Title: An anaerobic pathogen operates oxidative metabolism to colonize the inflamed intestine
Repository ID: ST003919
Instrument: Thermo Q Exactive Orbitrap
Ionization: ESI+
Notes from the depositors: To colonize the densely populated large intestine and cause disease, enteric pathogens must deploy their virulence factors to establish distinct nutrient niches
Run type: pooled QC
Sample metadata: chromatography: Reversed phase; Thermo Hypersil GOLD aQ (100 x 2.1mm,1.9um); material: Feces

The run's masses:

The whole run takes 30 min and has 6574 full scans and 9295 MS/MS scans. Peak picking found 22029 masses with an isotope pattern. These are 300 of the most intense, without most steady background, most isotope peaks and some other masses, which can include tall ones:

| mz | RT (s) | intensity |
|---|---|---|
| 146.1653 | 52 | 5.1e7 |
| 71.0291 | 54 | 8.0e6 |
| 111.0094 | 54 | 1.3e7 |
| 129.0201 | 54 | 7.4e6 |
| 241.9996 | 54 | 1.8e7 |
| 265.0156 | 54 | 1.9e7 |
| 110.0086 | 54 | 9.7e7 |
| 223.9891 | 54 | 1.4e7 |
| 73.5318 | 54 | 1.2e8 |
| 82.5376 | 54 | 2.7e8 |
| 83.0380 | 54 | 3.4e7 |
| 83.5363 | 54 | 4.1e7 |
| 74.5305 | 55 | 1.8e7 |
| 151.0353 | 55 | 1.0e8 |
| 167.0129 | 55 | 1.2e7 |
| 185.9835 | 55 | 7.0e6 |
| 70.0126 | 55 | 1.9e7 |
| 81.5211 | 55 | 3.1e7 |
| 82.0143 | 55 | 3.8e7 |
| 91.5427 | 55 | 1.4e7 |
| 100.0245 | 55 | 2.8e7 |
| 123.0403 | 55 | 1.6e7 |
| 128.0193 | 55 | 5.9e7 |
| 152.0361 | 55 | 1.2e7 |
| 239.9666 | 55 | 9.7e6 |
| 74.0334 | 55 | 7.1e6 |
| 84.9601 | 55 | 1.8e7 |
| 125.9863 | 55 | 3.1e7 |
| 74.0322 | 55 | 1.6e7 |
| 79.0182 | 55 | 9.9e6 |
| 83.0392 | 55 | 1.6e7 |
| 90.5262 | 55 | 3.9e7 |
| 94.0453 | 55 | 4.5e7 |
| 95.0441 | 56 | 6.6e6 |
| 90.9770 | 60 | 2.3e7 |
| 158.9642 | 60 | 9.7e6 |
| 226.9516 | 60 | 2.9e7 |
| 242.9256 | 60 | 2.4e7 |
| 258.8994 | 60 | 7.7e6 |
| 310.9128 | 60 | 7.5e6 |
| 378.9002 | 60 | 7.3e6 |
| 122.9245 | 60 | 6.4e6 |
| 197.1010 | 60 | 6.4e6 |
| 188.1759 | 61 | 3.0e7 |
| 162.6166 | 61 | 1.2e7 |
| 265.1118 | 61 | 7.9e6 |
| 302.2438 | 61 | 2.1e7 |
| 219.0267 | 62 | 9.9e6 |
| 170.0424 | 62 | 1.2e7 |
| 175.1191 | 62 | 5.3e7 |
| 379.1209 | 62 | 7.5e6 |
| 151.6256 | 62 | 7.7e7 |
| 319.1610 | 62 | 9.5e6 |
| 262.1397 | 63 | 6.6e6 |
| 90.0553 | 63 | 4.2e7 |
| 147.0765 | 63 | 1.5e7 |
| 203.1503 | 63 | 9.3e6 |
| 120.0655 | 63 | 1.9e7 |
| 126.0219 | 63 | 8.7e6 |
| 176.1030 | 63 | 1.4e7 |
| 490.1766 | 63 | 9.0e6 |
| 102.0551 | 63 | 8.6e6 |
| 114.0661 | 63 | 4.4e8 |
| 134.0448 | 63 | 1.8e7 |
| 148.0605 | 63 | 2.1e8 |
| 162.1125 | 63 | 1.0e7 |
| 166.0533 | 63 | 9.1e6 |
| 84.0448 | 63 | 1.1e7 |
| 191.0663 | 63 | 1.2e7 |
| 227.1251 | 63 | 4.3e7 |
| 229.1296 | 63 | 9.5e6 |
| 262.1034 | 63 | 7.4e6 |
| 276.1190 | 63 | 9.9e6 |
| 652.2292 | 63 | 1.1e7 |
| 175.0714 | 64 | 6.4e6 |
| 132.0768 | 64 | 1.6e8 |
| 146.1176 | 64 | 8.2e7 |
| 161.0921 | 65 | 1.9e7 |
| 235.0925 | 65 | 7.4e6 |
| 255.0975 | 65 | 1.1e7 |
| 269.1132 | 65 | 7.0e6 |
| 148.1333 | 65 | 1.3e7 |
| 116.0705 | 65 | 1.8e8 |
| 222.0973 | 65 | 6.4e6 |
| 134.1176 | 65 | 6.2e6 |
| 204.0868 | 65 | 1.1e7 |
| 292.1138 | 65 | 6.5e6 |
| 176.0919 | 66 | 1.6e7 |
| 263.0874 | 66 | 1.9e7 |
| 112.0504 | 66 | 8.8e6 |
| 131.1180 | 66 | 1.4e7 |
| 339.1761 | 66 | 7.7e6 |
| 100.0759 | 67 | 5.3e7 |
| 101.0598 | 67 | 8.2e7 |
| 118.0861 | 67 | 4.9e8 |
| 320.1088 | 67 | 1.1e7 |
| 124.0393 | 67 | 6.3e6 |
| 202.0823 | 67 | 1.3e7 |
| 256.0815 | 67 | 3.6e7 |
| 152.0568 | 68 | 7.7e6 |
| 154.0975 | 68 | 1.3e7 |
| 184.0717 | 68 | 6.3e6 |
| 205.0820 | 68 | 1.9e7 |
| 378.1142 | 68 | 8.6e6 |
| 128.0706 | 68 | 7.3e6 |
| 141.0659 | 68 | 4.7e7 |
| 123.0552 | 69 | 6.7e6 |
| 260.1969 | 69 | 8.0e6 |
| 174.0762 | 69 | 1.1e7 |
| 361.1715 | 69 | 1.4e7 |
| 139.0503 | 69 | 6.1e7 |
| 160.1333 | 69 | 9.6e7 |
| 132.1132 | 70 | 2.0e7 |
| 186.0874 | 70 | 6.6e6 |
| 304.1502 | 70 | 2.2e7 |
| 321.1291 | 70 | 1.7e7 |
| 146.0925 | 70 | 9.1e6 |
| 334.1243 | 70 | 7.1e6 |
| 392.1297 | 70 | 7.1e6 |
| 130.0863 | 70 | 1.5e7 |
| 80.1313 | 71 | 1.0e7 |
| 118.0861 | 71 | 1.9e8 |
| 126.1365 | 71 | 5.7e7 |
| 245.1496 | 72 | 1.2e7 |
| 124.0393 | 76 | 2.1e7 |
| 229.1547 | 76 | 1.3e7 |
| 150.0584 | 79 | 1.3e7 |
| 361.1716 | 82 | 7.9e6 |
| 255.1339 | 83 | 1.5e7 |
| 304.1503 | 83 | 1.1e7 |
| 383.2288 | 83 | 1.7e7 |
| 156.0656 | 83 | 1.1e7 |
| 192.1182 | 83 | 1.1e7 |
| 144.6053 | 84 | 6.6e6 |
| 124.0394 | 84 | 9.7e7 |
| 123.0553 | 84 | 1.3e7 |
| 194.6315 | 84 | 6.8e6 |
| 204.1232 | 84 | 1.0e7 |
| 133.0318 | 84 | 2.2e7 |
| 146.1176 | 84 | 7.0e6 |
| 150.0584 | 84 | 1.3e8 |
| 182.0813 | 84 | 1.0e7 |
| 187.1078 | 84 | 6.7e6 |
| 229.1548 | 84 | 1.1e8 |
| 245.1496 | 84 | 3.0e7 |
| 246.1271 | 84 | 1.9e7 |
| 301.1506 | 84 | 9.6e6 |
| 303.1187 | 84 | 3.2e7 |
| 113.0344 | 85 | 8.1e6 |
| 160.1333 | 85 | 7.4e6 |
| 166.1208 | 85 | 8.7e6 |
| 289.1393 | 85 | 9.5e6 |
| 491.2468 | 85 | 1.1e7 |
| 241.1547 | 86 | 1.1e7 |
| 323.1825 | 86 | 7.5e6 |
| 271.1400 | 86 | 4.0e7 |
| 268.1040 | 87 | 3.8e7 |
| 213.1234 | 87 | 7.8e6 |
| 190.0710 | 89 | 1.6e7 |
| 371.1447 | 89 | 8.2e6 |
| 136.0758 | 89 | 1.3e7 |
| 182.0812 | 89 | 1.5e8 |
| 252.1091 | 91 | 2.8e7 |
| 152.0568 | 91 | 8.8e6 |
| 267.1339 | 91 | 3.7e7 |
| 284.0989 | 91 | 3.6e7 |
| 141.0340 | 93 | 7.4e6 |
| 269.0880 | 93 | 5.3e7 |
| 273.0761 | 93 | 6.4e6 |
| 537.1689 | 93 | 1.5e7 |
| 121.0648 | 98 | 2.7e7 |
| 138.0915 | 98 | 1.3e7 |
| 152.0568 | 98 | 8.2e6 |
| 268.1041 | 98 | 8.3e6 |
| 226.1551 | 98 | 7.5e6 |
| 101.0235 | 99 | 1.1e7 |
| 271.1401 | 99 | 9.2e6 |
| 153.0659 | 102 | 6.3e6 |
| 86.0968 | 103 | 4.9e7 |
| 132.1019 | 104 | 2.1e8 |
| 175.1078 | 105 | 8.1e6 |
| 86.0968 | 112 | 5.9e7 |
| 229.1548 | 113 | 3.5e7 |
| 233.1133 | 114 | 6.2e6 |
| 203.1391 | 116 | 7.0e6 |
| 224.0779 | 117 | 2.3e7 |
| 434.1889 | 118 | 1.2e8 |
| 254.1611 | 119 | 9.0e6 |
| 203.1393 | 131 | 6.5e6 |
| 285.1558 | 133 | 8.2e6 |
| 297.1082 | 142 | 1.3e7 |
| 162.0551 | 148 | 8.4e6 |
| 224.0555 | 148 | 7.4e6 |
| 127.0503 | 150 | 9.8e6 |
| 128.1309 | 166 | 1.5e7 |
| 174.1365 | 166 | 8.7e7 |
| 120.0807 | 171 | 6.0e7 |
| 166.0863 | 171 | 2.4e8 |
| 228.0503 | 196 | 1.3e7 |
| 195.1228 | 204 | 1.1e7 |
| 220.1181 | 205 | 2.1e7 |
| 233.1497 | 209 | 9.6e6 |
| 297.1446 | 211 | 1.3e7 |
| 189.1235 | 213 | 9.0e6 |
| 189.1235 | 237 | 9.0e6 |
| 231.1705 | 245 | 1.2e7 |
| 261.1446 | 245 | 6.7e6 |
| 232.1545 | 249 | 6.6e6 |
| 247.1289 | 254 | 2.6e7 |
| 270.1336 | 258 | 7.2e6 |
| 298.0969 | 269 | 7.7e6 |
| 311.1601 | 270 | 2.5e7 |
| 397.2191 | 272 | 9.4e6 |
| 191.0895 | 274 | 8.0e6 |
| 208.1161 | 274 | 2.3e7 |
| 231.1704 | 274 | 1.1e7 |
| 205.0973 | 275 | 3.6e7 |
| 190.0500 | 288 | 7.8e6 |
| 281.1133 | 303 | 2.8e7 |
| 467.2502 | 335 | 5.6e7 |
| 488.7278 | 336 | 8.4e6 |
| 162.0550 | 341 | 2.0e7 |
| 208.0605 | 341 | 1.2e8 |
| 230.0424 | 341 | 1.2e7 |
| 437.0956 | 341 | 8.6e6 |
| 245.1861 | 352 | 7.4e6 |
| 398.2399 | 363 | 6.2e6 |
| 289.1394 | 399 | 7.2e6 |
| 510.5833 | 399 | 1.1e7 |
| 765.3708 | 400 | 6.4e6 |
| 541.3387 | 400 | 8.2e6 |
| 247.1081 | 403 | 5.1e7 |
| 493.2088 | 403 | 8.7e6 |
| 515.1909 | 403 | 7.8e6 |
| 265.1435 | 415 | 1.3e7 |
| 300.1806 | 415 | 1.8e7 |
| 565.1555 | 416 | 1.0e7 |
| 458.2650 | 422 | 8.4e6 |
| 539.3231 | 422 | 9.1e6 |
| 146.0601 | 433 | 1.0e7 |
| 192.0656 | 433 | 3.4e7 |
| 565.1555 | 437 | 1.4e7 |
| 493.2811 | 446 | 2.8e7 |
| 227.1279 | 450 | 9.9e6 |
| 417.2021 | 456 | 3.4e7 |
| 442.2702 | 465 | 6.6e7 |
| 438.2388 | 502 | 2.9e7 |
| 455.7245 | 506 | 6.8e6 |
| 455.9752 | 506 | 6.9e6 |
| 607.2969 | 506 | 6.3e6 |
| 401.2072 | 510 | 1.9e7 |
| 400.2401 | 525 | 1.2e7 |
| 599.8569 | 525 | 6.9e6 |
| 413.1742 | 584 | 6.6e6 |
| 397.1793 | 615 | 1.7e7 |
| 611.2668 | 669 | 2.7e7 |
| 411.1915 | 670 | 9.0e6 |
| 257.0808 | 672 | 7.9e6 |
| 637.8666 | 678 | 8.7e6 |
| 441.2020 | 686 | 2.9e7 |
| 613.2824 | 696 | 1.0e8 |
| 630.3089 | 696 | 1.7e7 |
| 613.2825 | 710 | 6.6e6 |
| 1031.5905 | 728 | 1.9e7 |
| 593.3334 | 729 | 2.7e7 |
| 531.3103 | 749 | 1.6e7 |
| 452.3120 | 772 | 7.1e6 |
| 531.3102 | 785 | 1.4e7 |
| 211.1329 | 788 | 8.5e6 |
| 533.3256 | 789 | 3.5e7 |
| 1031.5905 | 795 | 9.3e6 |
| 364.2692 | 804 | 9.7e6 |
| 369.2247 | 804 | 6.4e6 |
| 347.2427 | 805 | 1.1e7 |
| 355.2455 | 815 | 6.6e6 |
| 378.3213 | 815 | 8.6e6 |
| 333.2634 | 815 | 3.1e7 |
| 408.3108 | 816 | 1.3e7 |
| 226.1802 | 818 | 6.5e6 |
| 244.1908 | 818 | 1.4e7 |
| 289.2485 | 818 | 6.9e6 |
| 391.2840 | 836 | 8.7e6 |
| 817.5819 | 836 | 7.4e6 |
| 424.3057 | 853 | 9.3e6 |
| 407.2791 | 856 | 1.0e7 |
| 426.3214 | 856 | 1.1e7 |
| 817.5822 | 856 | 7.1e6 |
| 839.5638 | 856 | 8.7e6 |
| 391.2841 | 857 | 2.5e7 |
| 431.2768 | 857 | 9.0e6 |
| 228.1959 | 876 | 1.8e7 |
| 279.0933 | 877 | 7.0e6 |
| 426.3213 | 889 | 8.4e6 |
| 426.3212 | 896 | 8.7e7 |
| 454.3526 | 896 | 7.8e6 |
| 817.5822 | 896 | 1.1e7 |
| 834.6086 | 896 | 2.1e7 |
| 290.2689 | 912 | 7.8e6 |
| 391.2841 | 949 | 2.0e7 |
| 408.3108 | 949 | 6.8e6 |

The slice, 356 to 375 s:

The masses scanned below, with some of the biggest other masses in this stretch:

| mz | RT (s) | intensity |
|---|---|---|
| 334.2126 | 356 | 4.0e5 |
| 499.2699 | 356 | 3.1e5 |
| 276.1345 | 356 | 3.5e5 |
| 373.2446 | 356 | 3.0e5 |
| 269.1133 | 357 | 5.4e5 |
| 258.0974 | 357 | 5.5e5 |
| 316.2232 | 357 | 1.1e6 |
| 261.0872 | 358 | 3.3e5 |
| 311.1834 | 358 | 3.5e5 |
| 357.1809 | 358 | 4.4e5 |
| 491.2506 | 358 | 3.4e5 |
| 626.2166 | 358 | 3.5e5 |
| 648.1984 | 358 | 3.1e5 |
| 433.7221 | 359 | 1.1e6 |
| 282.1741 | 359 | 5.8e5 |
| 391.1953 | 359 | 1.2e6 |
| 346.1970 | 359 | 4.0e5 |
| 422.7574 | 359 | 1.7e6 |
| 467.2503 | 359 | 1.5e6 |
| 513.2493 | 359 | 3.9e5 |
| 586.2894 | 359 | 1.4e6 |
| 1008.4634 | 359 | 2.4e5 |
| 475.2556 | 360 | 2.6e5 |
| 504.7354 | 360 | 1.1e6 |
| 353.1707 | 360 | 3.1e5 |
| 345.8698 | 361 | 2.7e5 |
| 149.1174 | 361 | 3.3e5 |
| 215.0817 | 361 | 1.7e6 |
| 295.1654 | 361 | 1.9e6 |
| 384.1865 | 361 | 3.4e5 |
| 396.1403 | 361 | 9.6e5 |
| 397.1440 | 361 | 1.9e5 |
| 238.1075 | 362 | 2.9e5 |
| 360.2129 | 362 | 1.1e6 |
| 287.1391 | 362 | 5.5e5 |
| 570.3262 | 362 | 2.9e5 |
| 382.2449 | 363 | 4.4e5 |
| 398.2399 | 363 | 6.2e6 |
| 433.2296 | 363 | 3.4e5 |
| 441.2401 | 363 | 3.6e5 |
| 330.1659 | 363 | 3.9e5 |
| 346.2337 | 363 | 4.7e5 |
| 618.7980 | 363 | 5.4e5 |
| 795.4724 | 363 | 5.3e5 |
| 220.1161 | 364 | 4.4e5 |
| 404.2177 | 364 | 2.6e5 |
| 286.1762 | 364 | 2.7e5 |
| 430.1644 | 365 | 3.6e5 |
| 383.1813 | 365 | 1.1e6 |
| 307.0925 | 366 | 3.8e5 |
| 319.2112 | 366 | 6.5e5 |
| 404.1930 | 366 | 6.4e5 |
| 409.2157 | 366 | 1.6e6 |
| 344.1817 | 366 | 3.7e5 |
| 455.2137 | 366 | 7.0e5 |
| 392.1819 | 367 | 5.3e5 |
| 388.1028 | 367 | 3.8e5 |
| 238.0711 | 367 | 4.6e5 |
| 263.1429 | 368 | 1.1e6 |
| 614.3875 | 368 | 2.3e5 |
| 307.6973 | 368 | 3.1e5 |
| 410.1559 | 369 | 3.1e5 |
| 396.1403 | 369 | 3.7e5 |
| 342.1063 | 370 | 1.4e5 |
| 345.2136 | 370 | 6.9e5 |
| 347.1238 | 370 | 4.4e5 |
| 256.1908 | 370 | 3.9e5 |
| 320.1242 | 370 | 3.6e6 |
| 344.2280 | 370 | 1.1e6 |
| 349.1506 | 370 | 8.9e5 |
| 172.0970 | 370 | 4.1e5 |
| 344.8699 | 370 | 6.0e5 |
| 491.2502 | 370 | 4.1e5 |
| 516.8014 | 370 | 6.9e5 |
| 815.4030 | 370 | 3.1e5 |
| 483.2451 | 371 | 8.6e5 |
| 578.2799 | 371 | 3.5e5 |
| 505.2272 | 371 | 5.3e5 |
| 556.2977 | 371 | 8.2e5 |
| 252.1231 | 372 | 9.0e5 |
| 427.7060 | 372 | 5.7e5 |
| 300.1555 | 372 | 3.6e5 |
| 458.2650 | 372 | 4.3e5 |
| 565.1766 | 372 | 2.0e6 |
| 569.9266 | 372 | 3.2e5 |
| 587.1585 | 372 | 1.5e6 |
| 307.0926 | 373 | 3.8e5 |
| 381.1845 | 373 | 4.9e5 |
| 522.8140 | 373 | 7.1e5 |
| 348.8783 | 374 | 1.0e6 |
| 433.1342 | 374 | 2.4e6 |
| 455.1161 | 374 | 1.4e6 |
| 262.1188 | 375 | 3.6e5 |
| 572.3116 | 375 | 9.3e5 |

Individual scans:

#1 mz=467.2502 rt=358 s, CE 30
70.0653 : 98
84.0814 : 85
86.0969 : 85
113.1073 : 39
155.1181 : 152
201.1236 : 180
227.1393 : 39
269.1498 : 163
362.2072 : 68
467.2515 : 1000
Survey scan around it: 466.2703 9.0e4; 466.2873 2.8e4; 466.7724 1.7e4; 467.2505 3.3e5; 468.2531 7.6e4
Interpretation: Tentative composition C22H35N4O7+. This spectrum alone may not be enough to confirm it. Estimated probability 0.75.
Annotated peaks: 70.0653 C4H8N+; 84.0814 C5H10N+; 86.0969 C5H12N+; 113.1073 C6H13N2+; 155.1181 C8H15N2O+; 201.1236 C9H17N2O3+; 227.1393 C11H19N2O3+; 269.1498 C13H21N2O4+; 362.2072 C19H28N3O4+; 467.2515 C22H35N4O7+ (precursor)
Structure candidates for C22H34N4O7 [M+H]+, most likely first: CC(C)CC(NC(=O)C(NC(=O)C(N)Cc1ccccc1)C(C)O)C(=O)NC(CO)C(=O)O (in silico) (0.08); CCC(C)C(NC(=O)C(NC(=O)C(N)Cc1ccccc1)C(C)O)C(=O)NC(CO)C(=O)O (in silico) (0.03); something else (0.89)

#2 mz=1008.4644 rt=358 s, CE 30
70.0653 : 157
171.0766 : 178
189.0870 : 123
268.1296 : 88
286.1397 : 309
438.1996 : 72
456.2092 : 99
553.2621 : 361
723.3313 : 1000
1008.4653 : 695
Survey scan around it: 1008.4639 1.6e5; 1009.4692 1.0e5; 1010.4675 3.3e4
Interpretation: Small ions: 171.0766 C7H11N2O3+, 70.0653 C4H8N+. Possible markers: 70.0653 (proline immonium). No confident formula. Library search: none.

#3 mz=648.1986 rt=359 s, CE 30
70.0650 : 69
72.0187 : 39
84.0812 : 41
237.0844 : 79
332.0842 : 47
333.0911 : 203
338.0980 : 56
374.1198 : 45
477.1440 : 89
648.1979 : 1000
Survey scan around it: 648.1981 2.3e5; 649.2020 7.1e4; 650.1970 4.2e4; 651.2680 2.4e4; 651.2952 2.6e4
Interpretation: Small ions: 84.0812 C5H10N+, 70.0650 C4H8N+. Possible markers: 84.0812 (lysine or pipecolate immonium), 70.0650 (proline immonium). No confident formula. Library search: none.

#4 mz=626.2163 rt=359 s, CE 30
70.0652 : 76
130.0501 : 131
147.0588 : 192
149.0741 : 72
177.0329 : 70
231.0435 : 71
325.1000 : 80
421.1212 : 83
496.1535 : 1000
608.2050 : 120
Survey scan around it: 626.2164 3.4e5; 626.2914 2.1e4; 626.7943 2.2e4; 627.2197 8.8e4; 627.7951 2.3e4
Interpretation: Precursor loses H2O to 608.2050. Small ions: 130.0501 C5H8NO3+, 70.0652 C4H8N+. Tentative formulas, best first: C31H36N3O9S+, score 0.39. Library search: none.

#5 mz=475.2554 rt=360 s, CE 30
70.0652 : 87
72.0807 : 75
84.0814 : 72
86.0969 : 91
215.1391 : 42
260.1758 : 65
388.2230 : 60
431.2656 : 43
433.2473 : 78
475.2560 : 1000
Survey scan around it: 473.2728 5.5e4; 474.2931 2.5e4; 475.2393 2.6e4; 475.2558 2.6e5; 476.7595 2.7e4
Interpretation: Precursor loses CO2 to 431.2656. Small ions: 86.0969 C5H12N+, 84.0814 C5H10N+, 72.0807 C4H10N+, 70.0652 C4H8N+. Possible markers: 86.0969 (leucine or isoleucine immonium), 84.0814 (lysine or pipecolate immonium), 70.0652 (proline immonium). Tentative formulas, best first: C24H35N4O6+, score 0.49. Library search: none.

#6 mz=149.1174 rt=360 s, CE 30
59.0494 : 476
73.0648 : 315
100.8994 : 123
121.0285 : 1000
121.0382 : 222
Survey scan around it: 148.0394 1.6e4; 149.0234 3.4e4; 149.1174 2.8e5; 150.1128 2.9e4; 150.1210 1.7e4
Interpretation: C7H17O3+; most likely C7H16O3 as [M+H]+. No structure assigned.

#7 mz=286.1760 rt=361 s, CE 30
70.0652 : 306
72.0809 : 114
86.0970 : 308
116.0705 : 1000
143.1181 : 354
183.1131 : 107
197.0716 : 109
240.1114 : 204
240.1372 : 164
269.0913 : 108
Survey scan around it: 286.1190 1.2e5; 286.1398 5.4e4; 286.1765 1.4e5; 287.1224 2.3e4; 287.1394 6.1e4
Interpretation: C13H24N3O4+; most likely C13H23N3O4 as [M+H]+. No structure assigned. Estimated probability 0.94. Likely class: Carboxylic acids and derivatives.
Annotated peaks: 70.0652 C4H8N+; 72.0809 C4H10N+; 86.0970 C5H12N+; 116.0705 C5H10NO2+; 143.1181 C7H15N2O+; 183.1131 C9H15N2O2+; 240.1114 C11H16N2O4+•
Structure candidates for C13H23N3O4 [M+H]+, most likely first: Gly-Ile-Pro, CCC(C)C(NC(=O)CN)C(=O)N1CCCC1C(=O)O (0.46); Gly-Leu-Pro, CC(C)CC(NC(=O)CN)C(=O)N1CCCC1C(=O)O (0.04); something else (0.50)

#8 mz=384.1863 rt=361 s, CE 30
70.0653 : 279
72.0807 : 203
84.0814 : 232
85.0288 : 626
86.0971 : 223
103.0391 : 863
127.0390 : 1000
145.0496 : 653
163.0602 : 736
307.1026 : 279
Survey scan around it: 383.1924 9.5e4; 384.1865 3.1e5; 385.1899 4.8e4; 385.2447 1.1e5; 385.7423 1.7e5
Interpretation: Composition C15H30NO10+; not identified further. Estimated probability 1.00. Likely class: Saccharolipids.
Annotated peaks: 85.0288 C4H5O2+; 103.0391 C4H7O3+; 127.0390 C6H7O3+; 145.0496 C6H9O4+; 163.0602 C6H11O5+; 307.1026 C12H19O9+

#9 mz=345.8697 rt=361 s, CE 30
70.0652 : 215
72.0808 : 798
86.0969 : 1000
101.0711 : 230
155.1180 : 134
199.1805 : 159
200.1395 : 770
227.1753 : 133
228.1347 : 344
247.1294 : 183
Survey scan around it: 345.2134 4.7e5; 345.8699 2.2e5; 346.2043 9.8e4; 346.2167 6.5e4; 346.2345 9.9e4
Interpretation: Small ions: 101.0711 C4H9N2O+, 86.0969 C5H12N+, 72.0808 C4H10N+, 70.0652 C4H8N+. Possible markers: 86.0969 (leucine or isoleucine immonium), 70.0652 (proline immonium). No confident formula. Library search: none. The spectrum may be mixed.

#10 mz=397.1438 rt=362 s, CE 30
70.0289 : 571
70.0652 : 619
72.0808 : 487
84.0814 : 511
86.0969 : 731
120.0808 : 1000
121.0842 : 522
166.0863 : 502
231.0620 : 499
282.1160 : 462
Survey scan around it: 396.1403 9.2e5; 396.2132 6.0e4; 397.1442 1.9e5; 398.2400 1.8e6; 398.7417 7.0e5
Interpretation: [M+H]+ of C17H21N3O8; a weak lead is Asp-Asp-Phe, NC(CC(=O)O)C(=O)NC(CC(=O)O)C(=O)NC(Cc1ccccc1)C(=O)O or something close to it. The selected precursor is its M+1 isotope peak. Estimated probability 0.51.

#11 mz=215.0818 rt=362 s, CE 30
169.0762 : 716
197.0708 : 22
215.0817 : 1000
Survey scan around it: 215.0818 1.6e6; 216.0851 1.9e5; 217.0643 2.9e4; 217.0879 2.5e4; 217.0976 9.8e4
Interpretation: C12H11N2O2+; most likely C12H10N2O2 as [M+H]+. No structure assigned. Estimated probability 0.74.
Annotated peaks: 169.0762 C11H9N2+ (CH2O2 lost); 215.0817 C12H11N2O2+ (precursor)
Structure candidates for C12H10N2O2 [M+H]+, most likely first: 4,9-dihydro-3H-pyrido[3,4-b]indole-3-carboxylic acid, O=C(O)C1Cc2c([nH]c3ccccc23)C=N1 (0.16); 2,3-dihydro-1H-perimidine-2-carboxylic acid, O=C(O)C1Nc2cccc3cccc(c23)N1 (0.03); O=C(O)C1=C2N=c3ccccc3=C2CCN1 (in silico) (0.03); something else (0.78)

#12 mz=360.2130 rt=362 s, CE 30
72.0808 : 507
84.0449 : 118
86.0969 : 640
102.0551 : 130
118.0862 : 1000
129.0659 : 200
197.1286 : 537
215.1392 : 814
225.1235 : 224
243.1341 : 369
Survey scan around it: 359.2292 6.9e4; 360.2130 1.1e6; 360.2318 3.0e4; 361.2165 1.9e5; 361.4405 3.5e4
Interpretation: [M+H]+ of C16H29N3O6; a weak lead is Glu-Ile-Val, CCC(C)C(NC(=O)C(N)CCC(=O)O)C(=O)NC(C(=O)O)C(C)C or something close to it. Estimated probability 0.51. Likely class: Polypeptides.
Annotated peaks: 72.0808 C4H10N+; 84.0449 C4H6NO+; 86.0969 C5H12N+; 102.0551 C4H8NO2+; 118.0862 C5H12NO2+; 129.0659 C5H9N2O2+; 197.1286 C10H17N2O2+; 215.1392 C10H19N2O3+; 225.1235 C11H17N2O3+; 243.1341 C11H19N2O4+
Structure candidates for C16H29N3O6 [M+H]+, most likely first: Glu-Ile-Val, CCC(C)C(NC(=O)C(N)CCC(=O)O)C(=O)NC(C(=O)O)C(C)C (0.18); Glu-Leu-Val, CC(C)CC(NC(=O)C(N)CCC(=O)O)C(=O)NC(C(=O)O)C(C)C (0.09); something else (0.73)

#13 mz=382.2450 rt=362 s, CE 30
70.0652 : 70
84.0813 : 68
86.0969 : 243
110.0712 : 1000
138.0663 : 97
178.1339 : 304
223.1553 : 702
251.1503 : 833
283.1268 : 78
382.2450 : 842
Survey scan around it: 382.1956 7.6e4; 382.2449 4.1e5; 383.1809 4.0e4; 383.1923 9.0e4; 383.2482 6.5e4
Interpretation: C18H32N5O4+; most likely C18H31N5O4 as [M+H]+. No structure assigned. Estimated probability 0.98. Likely class: Polypeptides.
Annotated peaks: 70.0652 C4H8N+; 84.0813 C5H10N+; 86.0969 C5H12N+; 110.0712 C5H8N3+; 138.0663 C6H8N3O+; 178.1339 C10H16N3+; 223.1553 C11H19N4O+; 251.1503 C12H19N4O2+; 382.2450 C18H32N5O4+ (precursor)
Structure candidates for C18H31N5O4 [M+H]+, most likely first: CC(C)CC(NC(=O)C(CC(C)C)NC(=O)C(N)Cc1cnc[nH]1)C(=O)O (0.16); CCC(C)C(NC(=O)C(CC(C)C)NC(=O)C(N)Cc1cnc[nH]1)C(=O)O (0.08); CCC(C)C(NC(=O)C(NC(=O)C(N)Cc1cnc[nH]1)C(C)CC)C(=O)O (0.08); CCC(C)C(NC(=O)C(N)Cc1cnc[nH]1)C(=O)NC(CC(C)C)C(=O)O (0.06); something else (0.62)

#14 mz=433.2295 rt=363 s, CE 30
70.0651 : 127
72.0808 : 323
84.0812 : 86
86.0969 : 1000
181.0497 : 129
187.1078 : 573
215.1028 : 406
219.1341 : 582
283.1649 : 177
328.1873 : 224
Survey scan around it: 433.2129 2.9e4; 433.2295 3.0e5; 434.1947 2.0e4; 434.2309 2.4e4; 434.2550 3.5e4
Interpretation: C18H33N4O8+; most likely C18H32N4O8 as [M+H]+. No structure assigned. Estimated probability 0.98.
Annotated peaks: 70.0651 C4H8N+; 72.0808 C4H10N+; 84.0812 C5H10N+; 86.0969 C5H12N+; 181.0497 C9H9O4+; 187.1078 C8H15N2O3+; 215.1028 C9H15N2O4+; 219.1341 C9H19N2O4+; 283.1649 C14H23N2O4+; 328.1873 C15H26N3O5+
Structure candidates for C18H32N4O8 [M+H]+, most likely first: CCC(C)C(NC(=O)C(NC(=O)C(N)CC(=O)O)C(C)C)C(=O)NC(CO)C(=O)O (in silico) (0.06); CC(C)CC(NC(=O)C(NC(=O)C(N)CC(=O)O)C(C)C)C(=O)NC(CO)C(=O)O (in silico) (0.04); something else (0.90)

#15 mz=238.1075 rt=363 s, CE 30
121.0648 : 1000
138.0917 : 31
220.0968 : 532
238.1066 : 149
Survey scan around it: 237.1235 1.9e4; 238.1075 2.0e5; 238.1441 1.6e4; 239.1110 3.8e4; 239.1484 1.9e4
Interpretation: Likely 4-[2-(4-hydroxyphenyl)ethylamino]-4-oxobutanoic acid, O=C(O)CCC(=O)NCCc1ccc(O)cc1 (C12H15NO4, [M+H]+). Estimated probability 0.76.
Annotated peaks: 121.0648 C8H9O+ from *CCc1ccc(O)cc1; 220.0968 C12H14NO3+ (H2O lost); 238.1066 C12H16NO4+ (precursor)
Structure candidates for C12H15NO4 [M+H]+, most likely first: 4-[2-(4-hydroxyphenyl)ethylamino]-4-oxobutanoic acid, O=C(O)CCC(=O)NCCc1ccc(O)cc1 (0.76); something else (0.24)

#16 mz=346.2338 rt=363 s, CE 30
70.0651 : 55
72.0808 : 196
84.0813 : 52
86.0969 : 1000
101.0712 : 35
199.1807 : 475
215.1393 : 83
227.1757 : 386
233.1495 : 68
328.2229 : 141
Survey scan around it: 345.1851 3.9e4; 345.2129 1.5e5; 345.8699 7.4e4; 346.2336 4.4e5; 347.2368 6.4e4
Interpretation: [M+H]+ of C16H31N3O5; a weak lead is Leu-Leu-Thr, CC(C)CC(N)C(=O)NC(CC(C)C)C(=O)NC(C(=O)O)C(C)O or something close to it. Estimated probability 0.50.
Annotated peaks: 70.0651 C4H8N+; 72.0808 C4H10N+; 84.0813 C5H10N+; 86.0969 C5H12N+; 199.1807 C11H23N2O+; 215.1393 C10H19N2O3+; 227.1757 C12H23N2O2+; 233.1495 C10H21N2O4+; 328.2229 C16H30N3O4+ (H2O lost)

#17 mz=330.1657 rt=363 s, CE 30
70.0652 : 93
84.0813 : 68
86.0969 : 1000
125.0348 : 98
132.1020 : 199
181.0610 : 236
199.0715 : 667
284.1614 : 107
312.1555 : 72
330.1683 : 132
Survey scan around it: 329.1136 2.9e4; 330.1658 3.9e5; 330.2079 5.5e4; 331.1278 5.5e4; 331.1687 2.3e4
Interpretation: Tentative composition C14H24N3O6+. Estimated probability 0.81.
Annotated peaks: 70.0652 C4H8N+; 84.0813 C5H10N+; 86.0969 C5H12N+; 125.0348 C5H5N2O2+; 132.1020 C6H14NO2+; 181.0610 C8H9N2O3+; 199.0715 C8H11N2O4+; 284.1614 C13H22N3O4+ (CH2O2 lost); 312.1555 C14H22N3O5+ (H2O lost); 330.1683 C14H24N3O6+ (precursor)

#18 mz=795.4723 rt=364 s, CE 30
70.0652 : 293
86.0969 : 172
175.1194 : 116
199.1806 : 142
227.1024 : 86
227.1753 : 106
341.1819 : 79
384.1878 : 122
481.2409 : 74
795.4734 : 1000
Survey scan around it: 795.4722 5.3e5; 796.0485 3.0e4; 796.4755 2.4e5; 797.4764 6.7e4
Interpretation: Small ions: 86.0969 C5H12N+, 70.0652 C4H8N+. Possible markers: 86.0969 (leucine or isoleucine immonium), 70.0652 (proline immonium). No confident formula. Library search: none.

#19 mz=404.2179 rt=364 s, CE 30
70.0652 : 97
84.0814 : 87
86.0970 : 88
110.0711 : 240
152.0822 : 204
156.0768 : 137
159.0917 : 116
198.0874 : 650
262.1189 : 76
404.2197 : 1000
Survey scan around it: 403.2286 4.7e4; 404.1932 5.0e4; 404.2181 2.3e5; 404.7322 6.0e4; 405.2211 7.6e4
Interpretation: Level 4: C21H29N3O5 | [M+H]+.
Annotated peaks: 70.0652 C4H8N+; 84.0814 C5H10N+; 86.0970 C5H12N+; 110.0711 C5H8N3+; 152.0822 C7H10N3O+; 156.0768 C6H10N3O2+; 159.0917 C10H11N2+; 198.0874 C8H12N3O3+; 262.1189 C13H16N3O3+; 404.2197 C21H30N3O5+ (precursor)

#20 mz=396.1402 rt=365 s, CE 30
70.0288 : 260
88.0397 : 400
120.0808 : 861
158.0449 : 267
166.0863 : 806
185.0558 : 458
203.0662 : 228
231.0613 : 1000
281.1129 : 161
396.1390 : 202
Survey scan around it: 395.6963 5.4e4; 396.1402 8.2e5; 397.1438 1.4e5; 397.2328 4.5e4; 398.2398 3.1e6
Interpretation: C17H22N3O8+; most likely C17H21N3O8 as [M+H]+. No structure assigned. Estimated probability 0.97.
Annotated peaks: 70.0288 C3H4NO+; 88.0397 C3H6NO2+; 120.0808 C8H10N+; 158.0449 C6H8NO4+; 166.0863 C9H12NO2+; 185.0558 C7H9N2O4+; 203.0662 C7H11N2O5+; 231.0613 C8H11N2O6+; 281.1129 C13H17N2O5+; 396.1390 C17H22N3O8+ (precursor)
Structure candidates for C17H21N3O8 [M+H]+, most likely first: NC(CC(=O)NC(CC(=O)O)C(=O)NC(Cc1ccccc1)C(=O)O)C(=O)O (0.20); Asp-Asp-Phe, NC(CC(=O)O)C(=O)NC(CC(=O)O)C(=O)NC(Cc1ccccc1)C(=O)O (0.16); something else (0.64)

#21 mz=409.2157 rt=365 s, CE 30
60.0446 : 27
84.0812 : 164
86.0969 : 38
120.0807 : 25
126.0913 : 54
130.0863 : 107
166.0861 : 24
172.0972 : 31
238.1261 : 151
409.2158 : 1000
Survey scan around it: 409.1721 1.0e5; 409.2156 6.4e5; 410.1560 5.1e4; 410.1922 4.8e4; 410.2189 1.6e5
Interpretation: Tentative formulas, best first: C21H33N2O4S+, score 0.83. If right, neutral C21H32N2O4S, [M+H]+. Under C21H33N2O4S+: fragments: 238.1261 C13H20NOS+, 172.0972 C8H14NO3+, 166.0861 C9H12NO2+, 130.0863 C6H12NO2+, 126.0913 C7H12NO+, 120.0807 C8H10N+, 86.0969 C5H12N+, 84.0812 C5H10N+, 60.0446 C2H6NO+. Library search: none.

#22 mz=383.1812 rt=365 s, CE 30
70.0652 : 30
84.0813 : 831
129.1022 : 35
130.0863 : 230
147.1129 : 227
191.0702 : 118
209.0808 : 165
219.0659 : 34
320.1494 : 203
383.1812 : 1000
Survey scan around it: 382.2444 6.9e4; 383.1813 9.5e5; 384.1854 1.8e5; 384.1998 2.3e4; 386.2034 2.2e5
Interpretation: C18H27N2O7+; most likely C18H26N2O7 as [M+H]+. No structure assigned. Estimated probability 0.72. Likely class: Carboxylic acids and derivatives.
Annotated peaks: 84.0813 C5H10N+; 129.1022 C6H13N2O+; 130.0863 C6H12NO2+; 147.1129 C6H15N2O2+; 191.0702 C11H11O3+; 209.0808 C11H13O4+; 219.0659 C12H11O4+; 320.1494 C17H22NO5+ (CH5NO2 lost); 383.1812 C18H27N2O7+ (precursor)

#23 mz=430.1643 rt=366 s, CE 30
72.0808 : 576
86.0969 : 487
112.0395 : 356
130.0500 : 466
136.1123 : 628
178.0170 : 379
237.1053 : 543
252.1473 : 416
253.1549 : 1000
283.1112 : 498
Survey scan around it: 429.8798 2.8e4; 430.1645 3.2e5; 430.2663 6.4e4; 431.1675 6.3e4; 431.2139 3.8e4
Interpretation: Small ions: 136.1123 C9H14N+, 130.0500 C5H8NO3+, 112.0395 C5H6NO2+, 86.0969 C5H12N+, 72.0808 C4H10N+. Possible markers: 86.0969 (leucine or isoleucine immonium). Tentative formulas, best first: C18H28N3O7S+, score 0.46. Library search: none.

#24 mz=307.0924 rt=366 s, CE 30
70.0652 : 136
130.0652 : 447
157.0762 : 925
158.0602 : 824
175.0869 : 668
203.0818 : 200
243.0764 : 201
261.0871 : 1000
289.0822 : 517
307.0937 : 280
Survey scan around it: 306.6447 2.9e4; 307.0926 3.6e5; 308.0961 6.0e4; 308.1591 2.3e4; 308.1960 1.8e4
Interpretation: C14H15N2O6+; most likely C14H14N2O6 as [M+H]+. No structure assigned. Estimated probability 0.96.
Annotated peaks: 70.0652 C4H8N+; 130.0652 C9H8N+; 157.0762 C10H9N2+; 158.0602 C10H8NO+; 175.0869 C10H11N2O+; 203.0818 C11H11N2O2+; 243.0764 C13H11N2O3+ (CH2O2 + H2O lost); 261.0871 C13H13N2O4+ (CH2O2 lost); 289.0822 C14H13N2O5+ (H2O lost); 307.0937 C14H15N2O6+ (precursor)

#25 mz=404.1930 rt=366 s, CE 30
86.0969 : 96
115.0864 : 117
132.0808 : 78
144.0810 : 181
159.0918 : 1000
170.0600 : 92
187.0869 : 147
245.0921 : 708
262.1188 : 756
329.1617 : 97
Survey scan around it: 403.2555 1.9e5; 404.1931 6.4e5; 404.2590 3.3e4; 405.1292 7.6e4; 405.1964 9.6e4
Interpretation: C19H26N5O5+; most likely C19H25N5O5 as [M+H]+. No structure assigned. Estimated probability 0.97. Likely class: Polypeptides.
Annotated peaks: 86.0969 C5H12N+; 115.0864 C5H11N2O+; 132.0808 C9H10N+; 144.0810 C10H10N+; 159.0918 C10H11N2+; 170.0600 C11H8NO+; 187.0869 C11H11N2O+; 245.0921 C13H13N2O3+; 262.1188 C13H16N3O3+; 329.1617 C17H21N4O3+ (C2H5NO2 lost)
Structure candidates for C19H25N5O5 [M+H]+, most likely first: CC(N)C(=O)NC(C)C(=O)NC(Cc1c[nH]c2ccccc12)C(=O)NCC(=O)O (in silico) (0.22); something else (0.78)

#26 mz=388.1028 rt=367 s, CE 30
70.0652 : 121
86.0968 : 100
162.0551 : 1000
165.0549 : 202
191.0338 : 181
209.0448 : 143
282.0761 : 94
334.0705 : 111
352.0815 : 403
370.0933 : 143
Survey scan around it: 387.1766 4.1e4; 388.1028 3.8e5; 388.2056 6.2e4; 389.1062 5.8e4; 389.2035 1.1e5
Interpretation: C19H18NO8+; most likely C19H17NO8 as [M+H]+. No structure assigned. Estimated probability 0.92.
Annotated peaks: 70.0652 C4H8N+; 162.0551 C9H8NO2+; 165.0549 C9H9O3+; 191.0338 C10H7O4+; 209.0448 C10H9O5+; 282.0761 C16H12NO4+; 334.0705 C19H12NO5+ (3 H2O lost); 352.0815 C19H14NO6+ (2 H2O lost); 370.0933 C19H16NO7+ (H2O lost)

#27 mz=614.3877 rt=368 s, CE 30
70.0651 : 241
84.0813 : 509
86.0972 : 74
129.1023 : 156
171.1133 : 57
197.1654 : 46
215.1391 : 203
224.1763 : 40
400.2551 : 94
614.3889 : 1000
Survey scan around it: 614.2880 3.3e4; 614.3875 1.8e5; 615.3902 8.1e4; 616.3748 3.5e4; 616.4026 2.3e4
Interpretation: C28H52N7O8+; most likely C28H51N7O8 as [M+H]+. No structure assigned. Estimated probability 0.97.
Annotated peaks: 70.0651 C4H8N+; 84.0813 C5H10N+; 86.0972 C5H12N+; 129.1023 C6H13N2O+; 171.1133 C8H15N2O2+; 197.1654 C11H21N2O+; 215.1391 C10H19N2O3+; 224.1763 C12H22N3O+; 400.2551 C18H34N5O5+; 614.3889 C28H52N7O8+ (precursor)

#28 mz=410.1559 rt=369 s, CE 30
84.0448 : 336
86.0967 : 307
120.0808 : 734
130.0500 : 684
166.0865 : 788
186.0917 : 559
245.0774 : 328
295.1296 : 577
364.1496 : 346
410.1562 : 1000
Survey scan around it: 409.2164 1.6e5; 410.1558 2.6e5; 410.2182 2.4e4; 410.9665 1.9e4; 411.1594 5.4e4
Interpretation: C18H24N3O8+; most likely C18H23N3O8 as [M+H]+. No structure assigned. Estimated probability 1.00.
Annotated peaks: 84.0448 C4H6NO+; 86.0967 C5H12N+; 120.0808 C8H10N+; 130.0500 C5H8NO3+; 166.0865 C9H12NO2+; 186.0917 C12H12NO+; 245.0774 C9H13N2O6+; 295.1296 C14H19N2O5+; 364.1496 C17H22N3O6+ (CH2O2 lost); 410.1562 C18H24N3O8+ (precursor)
Structure candidates for C18H23N3O8 [M+H]+, most likely first: NC(CC(=O)O)C(=O)NC(CCC(=O)NC(Cc1ccccc1)C(=O)O)C(=O)O (in silico) (0.12); Asp-Glu-Phe, NC(CC(=O)O)C(=O)NC(CCC(=O)O)C(=O)NC(Cc1ccccc1)C(=O)O (0.04); something else (0.84)

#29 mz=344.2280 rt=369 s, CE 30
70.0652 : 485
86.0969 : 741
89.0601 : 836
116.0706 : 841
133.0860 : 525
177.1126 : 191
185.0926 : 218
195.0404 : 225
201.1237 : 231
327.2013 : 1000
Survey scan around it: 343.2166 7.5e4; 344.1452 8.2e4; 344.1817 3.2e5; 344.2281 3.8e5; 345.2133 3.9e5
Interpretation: Composition C14H34NO8+; not identified further. Estimated probability 1.00. Likely class: Organooxygen compounds.
Annotated peaks: 89.0601 C4H9O2+; 133.0860 C6H13O3+; 177.1126 C8H17O4+; 327.2013 C14H31O8+ (NH3 lost)

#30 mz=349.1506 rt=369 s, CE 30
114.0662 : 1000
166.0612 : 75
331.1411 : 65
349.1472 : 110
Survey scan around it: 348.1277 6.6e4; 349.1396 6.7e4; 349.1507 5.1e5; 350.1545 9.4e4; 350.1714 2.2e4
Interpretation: Level 4: C16H20N4O5 | [M+H]+.
Annotated peaks: 114.0662 C4H8N3O+; 166.0612 C7H8N3O2+; 331.1411 C16H19N4O4+ (H2O lost); 349.1472 C16H21N4O5+ (precursor)

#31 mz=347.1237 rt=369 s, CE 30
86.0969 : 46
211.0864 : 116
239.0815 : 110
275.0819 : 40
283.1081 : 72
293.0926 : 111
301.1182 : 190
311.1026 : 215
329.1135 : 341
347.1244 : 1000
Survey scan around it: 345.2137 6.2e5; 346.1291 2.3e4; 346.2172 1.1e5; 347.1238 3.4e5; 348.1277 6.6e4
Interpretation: C17H19N2O6+; most likely C17H18N2O6 as [M+H]+. No structure assigned. Estimated probability 0.97.
Annotated peaks: 86.0969 C5H12N+; 211.0864 C13H11N2O+; 239.0815 C14H11N2O2+; 275.0819 C17H11N2O2+; 283.1081 C16H15N2O3+ (CH2O2 + H2O lost); 293.0926 C17H13N2O3+ (3 H2O lost); 301.1182 C16H17N2O4+ (CH2O2 lost); 311.1026 C17H15N2O4+ (2 H2O lost); 329.1135 C17H17N2O5+ (H2O lost); 347.1244 C17H19N2O6+ (precursor)
Structure candidates for C17H18N2O6 [M+H]+, most likely first: O=C(O)c1cc2c([nH]c3ccccc32)c(C(O)CC(O)C(O)CO)n1 (in silico) (0.13); O=C(O)C(O)CC(O)C(O)C(O)c1nccc2c1[nH]c1ccccc12 (in silico) (0.04); something else (0.83)

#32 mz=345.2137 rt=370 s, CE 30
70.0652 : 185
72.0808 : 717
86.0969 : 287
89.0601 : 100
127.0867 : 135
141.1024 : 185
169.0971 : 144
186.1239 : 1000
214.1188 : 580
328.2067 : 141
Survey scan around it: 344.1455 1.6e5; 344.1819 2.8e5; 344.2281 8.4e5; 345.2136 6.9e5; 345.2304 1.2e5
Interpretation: C15H29N4O5+; most likely C15H28N4O5 as [M+H]+. No structure assigned. Estimated probability 0.95.
Annotated peaks: 70.0652 C4H8N+; 72.0808 C4H10N+; 86.0969 C5H12N+; 89.0601 C4H9O2+; 127.0867 C6H11N2O+; 141.1024 C7H13N2O+; 169.0971 C8H13N2O2+; 186.1239 C8H16N3O2+; 214.1188 C9H16N3O3+
Structure candidates for C15H28N4O5 [M+H]+, most likely first: Asn-Val-Ile, CCC(C)C(NC(=O)C(NC(=O)C(N)CC(N)=O)C(C)C)C(=O)O (0.11); Asn-Val-Leu, CC(C)CC(NC(=O)C(NC(=O)C(N)CC(N)=O)C(C)C)C(=O)O (0.05); something else (0.84)

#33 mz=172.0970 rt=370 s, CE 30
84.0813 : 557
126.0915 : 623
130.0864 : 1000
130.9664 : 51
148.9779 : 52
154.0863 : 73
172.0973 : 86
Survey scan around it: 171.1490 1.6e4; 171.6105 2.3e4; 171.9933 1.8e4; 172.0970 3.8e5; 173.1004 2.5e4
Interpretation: C8H14NO3+; most likely C8H13NO3 as [M+H]+. No structure assigned. Estimated probability 0.89. Likely class: Carboxylic acids and derivatives.
Annotated peaks: 84.0813 C5H10N+ (C3H4O3 lost); 126.0915 C7H12NO+ (CH2O2 lost); 130.0864 C6H12NO2+ (C2H2O lost); 154.0863 C8H12NO2+ (H2O lost); 172.0973 C8H14NO3+ (precursor)

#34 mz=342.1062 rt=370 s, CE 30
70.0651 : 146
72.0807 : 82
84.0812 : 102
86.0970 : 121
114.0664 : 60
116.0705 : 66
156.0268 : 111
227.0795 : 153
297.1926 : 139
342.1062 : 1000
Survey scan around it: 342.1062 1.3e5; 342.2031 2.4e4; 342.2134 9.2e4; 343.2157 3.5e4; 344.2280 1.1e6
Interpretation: [M+Na]+ of C15H17N3O5; a weak lead is NC(CC(=O)NC(Cc1c[nH]c2ccccc12)C(=O)O)C(=O)O or something close to it. Estimated probability 0.52. Likely class: Carboxylic acids and derivatives. This ion alone may not settle the call.
Annotated peaks: 70.0651 C4H8N+; 72.0807 C4H10N+; 84.0812 C5H10N+; 86.0970 C5H12N+; 114.0664 C4H8N3O+; 116.0705 C5H10NO2+; 156.0268 C4H7NNaO4+; 227.0795 C11H12N2NaO2+; 342.1062 C15H17N3NaO5+ (precursor)

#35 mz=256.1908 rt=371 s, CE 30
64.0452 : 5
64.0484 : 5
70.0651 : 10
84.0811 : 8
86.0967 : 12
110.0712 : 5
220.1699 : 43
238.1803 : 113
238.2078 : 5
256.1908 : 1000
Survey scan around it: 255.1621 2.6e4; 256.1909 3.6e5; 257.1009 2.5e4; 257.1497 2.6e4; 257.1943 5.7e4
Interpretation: C14H26NO3+; most likely C14H25NO3 as [M+H]+. No structure assigned. Estimated probability 0.87.
Annotated peaks: 70.0651 C4H8N+; 84.0811 C5H10N+; 86.0967 C5H12N+; 220.1699 C14H22NO+ (2 H2O lost); 238.1803 C14H24NO2+ (H2O lost); 256.1908 C14H26NO3+ (precursor)

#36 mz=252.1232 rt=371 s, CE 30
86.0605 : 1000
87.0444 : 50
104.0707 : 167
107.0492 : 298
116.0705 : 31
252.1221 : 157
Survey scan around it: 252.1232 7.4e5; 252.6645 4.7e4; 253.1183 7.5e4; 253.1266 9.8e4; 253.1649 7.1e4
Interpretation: C13H18NO4+; most likely C13H17NO4 as [M+H]+. No structure assigned. Estimated probability 0.98. Likely class: Carboxylic acids and derivatives.
Annotated peaks: 86.0605 C4H8NO+; 87.0444 C4H7O2+; 104.0707 C4H10NO2+; 107.0492 C7H7O+; 252.1221 C13H18NO4+ (precursor)
Structure candidates for C13H17NO4 [M+H]+, most likely first: O=C(O)CCCNC(=O)CCc1ccc(O)cc1 (in silico) (0.21); something else (0.79)

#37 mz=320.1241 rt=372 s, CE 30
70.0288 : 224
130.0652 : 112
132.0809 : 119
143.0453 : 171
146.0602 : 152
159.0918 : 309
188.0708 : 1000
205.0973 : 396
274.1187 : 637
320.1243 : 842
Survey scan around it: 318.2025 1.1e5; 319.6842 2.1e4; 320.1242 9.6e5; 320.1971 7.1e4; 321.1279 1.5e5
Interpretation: Elutes with scan 34, and together they fit one molecule, C15H17N3O5, as [M+Na]+ there and [M+H]+ here. [M+H]+ of C15H17N3O5; a weak lead is NC(CC(=O)NC(Cc1c[nH]c2ccccc12)C(=O)O)C(=O)O or something close to it. Estimated probability 0.52. Likely class: Carboxylic acids and derivatives.
Annotated peaks: 70.0288 C3H4NO+; 130.0652 C9H8N+; 132.0809 C9H10N+; 143.0453 C5H7N2O3+; 146.0602 C9H8NO+; 159.0918 C10H11N2+; 188.0708 C11H10NO2+; 205.0973 C11H13N2O2+; 274.1187 C14H16N3O3+ (CH2O2 lost); 320.1243 C15H18N3O5+ (precursor)
Structure candidates for C15H17N3O5 [M+H]+, most likely first: NC(CC(=O)NC(Cc1c[nH]c2ccccc12)C(=O)O)C(=O)O (0.40); aspartyltryptophan, NC(CC(=O)O)C(=O)NC(Cc1c[nH]c2ccccc12)C(=O)O (0.21); something else (0.39)

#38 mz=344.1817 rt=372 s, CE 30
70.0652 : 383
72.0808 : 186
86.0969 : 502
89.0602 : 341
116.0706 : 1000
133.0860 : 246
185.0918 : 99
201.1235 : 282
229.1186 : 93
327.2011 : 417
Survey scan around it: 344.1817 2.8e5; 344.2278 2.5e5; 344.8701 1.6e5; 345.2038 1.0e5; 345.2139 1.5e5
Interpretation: C15H26N3O6+; most likely C15H25N3O6 as [M+H]+. No structure assigned. Estimated probability 0.99.
Annotated peaks: 70.0652 C4H8N+; 72.0808 C4H10N+; 86.0969 C5H12N+; 89.0602 C4H9O2+; 116.0706 C5H10NO2+; 133.0860 C6H13O3+; 185.0918 C8H13N2O3+; 201.1235 C9H17N2O3+; 229.1186 C10H17N2O4+

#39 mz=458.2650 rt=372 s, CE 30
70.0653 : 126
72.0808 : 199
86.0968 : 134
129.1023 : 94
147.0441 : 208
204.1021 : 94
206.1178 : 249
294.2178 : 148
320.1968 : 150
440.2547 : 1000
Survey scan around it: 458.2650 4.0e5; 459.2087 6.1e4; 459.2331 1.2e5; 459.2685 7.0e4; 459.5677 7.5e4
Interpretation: C25H36N3O5+; most likely C25H35N3O5 as [M+H]+. No structure assigned. Estimated probability 0.93.
Annotated peaks: 70.0653 C4H8N+; 72.0808 C4H10N+; 86.0968 C5H12N+; 129.1023 C6H13N2O+; 147.0441 C9H7O2+; 204.1021 C12H14NO2+; 206.1178 C12H16NO2+; 294.2178 C16H28N3O2+; 320.1968 C17H26N3O3+; 440.2547 C25H34N3O4+ (H2O lost)

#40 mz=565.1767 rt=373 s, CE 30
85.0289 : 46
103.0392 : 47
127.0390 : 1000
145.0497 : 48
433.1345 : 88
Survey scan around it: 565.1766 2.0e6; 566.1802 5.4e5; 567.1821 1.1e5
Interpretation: C23H33O16+; most likely C23H32O16 as [M+H]+. No structure assigned. Estimated probability 0.97.
Annotated peaks: 85.0289 C4H5O2+; 103.0392 C4H7O3+; 127.0390 C6H7O3+; 145.0497 C6H9O4+; 433.1345 C18H25O12+
Structure candidates for C23H32O16 [M+H]+, most likely first: Cc1occc(=O)c1OC1OC(COC(=O)CC(C)(O)CC(=O)O)C(O)C(O)C1OC1OCC(O)(CO)C1O (0.44); something else (0.56)

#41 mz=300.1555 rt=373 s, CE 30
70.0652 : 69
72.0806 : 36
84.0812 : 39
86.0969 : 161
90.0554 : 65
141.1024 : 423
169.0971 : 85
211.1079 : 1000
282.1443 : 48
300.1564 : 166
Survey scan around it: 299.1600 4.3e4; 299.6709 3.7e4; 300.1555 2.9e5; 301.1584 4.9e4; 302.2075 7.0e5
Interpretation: C13H22N3O5+; most likely C13H21N3O5 as [M+H]+. No structure assigned. Estimated probability 0.85. Likely class: Carboxylic acids and derivatives.
Annotated peaks: 70.0652 C4H8N+; 86.0969 C5H12N+; 90.0554 C3H8NO2+; 141.1024 C7H13N2O+; 169.0971 C8H13N2O2+; 211.1079 C10H15N2O3+ (C3H7NO2 lost); 282.1443 C13H20N3O4+ (H2O lost); 300.1564 C13H22N3O5+ (precursor)

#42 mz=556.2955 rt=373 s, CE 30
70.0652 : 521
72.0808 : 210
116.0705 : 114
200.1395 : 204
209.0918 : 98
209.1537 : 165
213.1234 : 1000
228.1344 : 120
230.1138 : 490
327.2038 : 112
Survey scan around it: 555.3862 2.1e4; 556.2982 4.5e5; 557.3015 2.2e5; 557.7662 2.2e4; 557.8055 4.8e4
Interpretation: C25H42N5O9+; most likely C25H41N5O9 as [M+H]+. No structure assigned. Estimated probability 0.94. Likely class: Polypeptides.
Annotated peaks: 70.0652 C4H8N+; 72.0808 C4H10N+; 116.0705 C5H10NO2+; 200.1395 C9H18N3O2+; 209.0918 C10H13N2O3+; 209.1537 C13H21O2+; 213.1234 C10H17N2O3+; 228.1344 C10H18N3O3+; 230.1138 C9H16N3O4+; 327.2038 C15H27N4O4+
Structure candidates for C25H41N5O9 [M+H]+, most likely first: CC(=O)NC(C(=O)NC(C(=O)NC(C(=O)N1CCCC1C(=O)N1CCCC1C(=O)O)C(C)C)C(C)O)C(C)O (in silico) (0.20); something else (0.80)

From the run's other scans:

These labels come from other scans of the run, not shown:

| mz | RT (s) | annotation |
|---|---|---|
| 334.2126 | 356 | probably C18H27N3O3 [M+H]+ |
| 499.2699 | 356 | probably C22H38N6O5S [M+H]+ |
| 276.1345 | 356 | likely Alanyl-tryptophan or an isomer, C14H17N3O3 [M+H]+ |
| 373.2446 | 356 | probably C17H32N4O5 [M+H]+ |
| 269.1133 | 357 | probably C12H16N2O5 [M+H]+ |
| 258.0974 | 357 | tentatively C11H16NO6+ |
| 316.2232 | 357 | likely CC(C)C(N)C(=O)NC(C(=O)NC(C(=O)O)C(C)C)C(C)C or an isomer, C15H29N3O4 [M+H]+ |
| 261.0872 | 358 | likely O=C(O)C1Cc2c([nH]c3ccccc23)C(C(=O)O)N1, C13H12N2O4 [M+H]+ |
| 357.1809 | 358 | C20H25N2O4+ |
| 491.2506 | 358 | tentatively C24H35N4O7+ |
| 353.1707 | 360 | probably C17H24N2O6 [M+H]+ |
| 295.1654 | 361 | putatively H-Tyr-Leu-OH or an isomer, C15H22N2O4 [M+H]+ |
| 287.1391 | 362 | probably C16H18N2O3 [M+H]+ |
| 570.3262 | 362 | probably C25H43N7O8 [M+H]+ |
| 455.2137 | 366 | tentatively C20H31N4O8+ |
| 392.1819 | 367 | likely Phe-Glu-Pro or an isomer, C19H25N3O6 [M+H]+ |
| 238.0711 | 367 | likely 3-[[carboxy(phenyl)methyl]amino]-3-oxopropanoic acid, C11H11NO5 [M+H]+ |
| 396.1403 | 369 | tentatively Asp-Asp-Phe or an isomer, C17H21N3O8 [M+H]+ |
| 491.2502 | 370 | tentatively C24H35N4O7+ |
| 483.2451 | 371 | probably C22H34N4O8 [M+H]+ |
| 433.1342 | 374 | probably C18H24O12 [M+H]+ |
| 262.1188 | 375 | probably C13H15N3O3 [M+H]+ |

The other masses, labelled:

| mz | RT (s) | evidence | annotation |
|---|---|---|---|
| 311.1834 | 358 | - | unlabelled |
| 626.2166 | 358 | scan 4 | unlabelled |
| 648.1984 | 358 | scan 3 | unlabelled |
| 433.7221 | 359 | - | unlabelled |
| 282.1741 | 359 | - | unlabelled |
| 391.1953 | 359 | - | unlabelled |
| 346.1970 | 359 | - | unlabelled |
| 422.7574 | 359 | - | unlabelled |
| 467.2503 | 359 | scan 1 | tentatively C22H35N4O7+ |
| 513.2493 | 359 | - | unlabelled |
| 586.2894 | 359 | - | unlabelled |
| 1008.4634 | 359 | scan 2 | unlabelled |
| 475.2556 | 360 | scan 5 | unlabelled |
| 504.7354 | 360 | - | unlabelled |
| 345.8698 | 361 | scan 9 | unlabelled |
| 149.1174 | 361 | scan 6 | probably C7H16O3 [M+H]+ |
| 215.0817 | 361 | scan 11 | probably C12H10N2O2 [M+H]+ |
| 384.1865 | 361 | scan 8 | C15H30NO10+ |
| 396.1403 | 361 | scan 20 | probably C17H21N3O8 [M+H]+ |
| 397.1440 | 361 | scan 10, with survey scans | probably an isotope peak of 396.1403 |
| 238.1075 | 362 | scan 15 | likely 4-[2-(4-hydroxyphenyl)ethylamino]-4-oxobutanoic acid, C12H15NO4 [M+H]+ |
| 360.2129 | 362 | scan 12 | tentatively Glu-Ile-Val or an isomer, C16H29N3O6 [M+H]+ |
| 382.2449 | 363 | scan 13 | probably C18H31N5O4 [M+H]+ |
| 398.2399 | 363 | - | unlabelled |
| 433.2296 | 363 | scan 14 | probably C18H32N4O8 [M+H]+ |
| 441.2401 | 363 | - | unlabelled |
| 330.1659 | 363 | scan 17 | tentatively C14H24N3O6+ |
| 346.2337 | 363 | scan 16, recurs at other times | tentatively Leu-Leu-Thr or an isomer, C16H31N3O5 [M+H]+ (perhaps background, or a peak's tail) |
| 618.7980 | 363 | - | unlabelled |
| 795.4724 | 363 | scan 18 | unlabelled |
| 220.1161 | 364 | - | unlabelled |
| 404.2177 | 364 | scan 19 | probably C21H29N3O5 [M+H]+ |
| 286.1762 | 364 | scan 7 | probably C13H23N3O4 [M+H]+ |
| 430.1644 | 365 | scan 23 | unlabelled |
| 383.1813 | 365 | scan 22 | probably C18H26N2O7 [M+H]+ |
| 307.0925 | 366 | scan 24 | probably C14H14N2O6 [M+H]+ |
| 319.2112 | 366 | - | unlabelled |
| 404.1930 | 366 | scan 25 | probably C19H25N5O5 [M+H]+ |
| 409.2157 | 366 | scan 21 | unlabelled |
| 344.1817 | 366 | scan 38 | probably C15H25N3O6 [M+H]+ |
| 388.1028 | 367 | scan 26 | probably C19H17NO8 [M+H]+ |
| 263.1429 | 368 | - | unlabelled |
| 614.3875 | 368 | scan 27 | probably C28H51N7O8 [M+H]+ |
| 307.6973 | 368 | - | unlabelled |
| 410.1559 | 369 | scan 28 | probably C18H23N3O8 [M+H]+ |
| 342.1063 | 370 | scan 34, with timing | probably [M+Na]+ of the molecule that gives 320.1242 (tentatively NC(CC(=O)NC(Cc1c[nH]c2ccccc12)C(=O)O)C(=O)O or an isomer) |
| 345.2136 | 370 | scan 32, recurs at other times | probably C15H28N4O5 [M+H]+ (perhaps background, or a peak's tail) |
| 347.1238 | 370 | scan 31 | probably C17H18N2O6 [M+H]+ |
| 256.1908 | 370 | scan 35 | probably C14H25NO3 [M+H]+ |
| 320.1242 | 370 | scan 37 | tentatively NC(CC(=O)NC(Cc1c[nH]c2ccccc12)C(=O)O)C(=O)O or an isomer, C15H17N3O5 [M+H]+ |
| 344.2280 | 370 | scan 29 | C14H34NO8+ |
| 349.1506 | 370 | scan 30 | probably C16H20N4O5 [M+H]+ |
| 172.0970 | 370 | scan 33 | probably C8H13NO3 [M+H]+ |
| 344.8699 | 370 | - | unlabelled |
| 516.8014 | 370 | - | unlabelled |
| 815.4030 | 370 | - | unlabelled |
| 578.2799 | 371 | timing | probably [M+Na]+ of the molecule that gives 556.2977 (C25H41N5O9) |
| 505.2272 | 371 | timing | probably [M+Na]+ of the molecule that gives 483.2451 (C22H34N4O8) |
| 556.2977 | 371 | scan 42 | probably C25H41N5O9 [M+H]+ |
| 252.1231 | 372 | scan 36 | probably C13H17NO4 [M+H]+ |
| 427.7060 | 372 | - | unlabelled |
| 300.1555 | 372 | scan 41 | probably C13H21N3O5 [M+H]+ |
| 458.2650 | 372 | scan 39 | probably C25H35N3O5 [M+H]+ |
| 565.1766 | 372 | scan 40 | probably C23H32O16 [M+H]+ |
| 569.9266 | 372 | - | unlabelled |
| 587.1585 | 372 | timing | probably [M+Na]+ of the molecule that gives 565.1766 (C23H32O16) |
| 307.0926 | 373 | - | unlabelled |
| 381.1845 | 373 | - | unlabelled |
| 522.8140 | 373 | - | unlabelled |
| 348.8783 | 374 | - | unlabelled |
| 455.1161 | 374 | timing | probably [M+Na]+ of the molecule that gives 433.1342 (C18H24O12) |
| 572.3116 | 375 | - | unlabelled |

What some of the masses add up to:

- At 370 s, 2 masses probably come from one molecule, tentatively NC(CC(=O)NC(Cc1c[nH]c2ccccc12)C(=O)O)C(=O)O or an isomer (C15H17N3O5): 320.1242 [M+H]+ and 342.1063 [M+Na]+.
- At 371 s, 2 masses probably come from one molecule, C22H34N4O8: 483.2451 [M+H]+ and 505.2272 [M+Na]+.
- At 371 s, 2 masses probably come from one molecule, C25H41N5O9: 556.2977 [M+H]+ and 578.2799 [M+Na]+.
- At 372 s, 2 masses probably come from one molecule, C23H32O16: 565.1766 [M+H]+ and 587.1585 [M+Na]+.
- At 374 s, 2 masses probably come from one molecule, C18H24O12: 433.1342 [M+H]+ and 455.1161 [M+Na]+.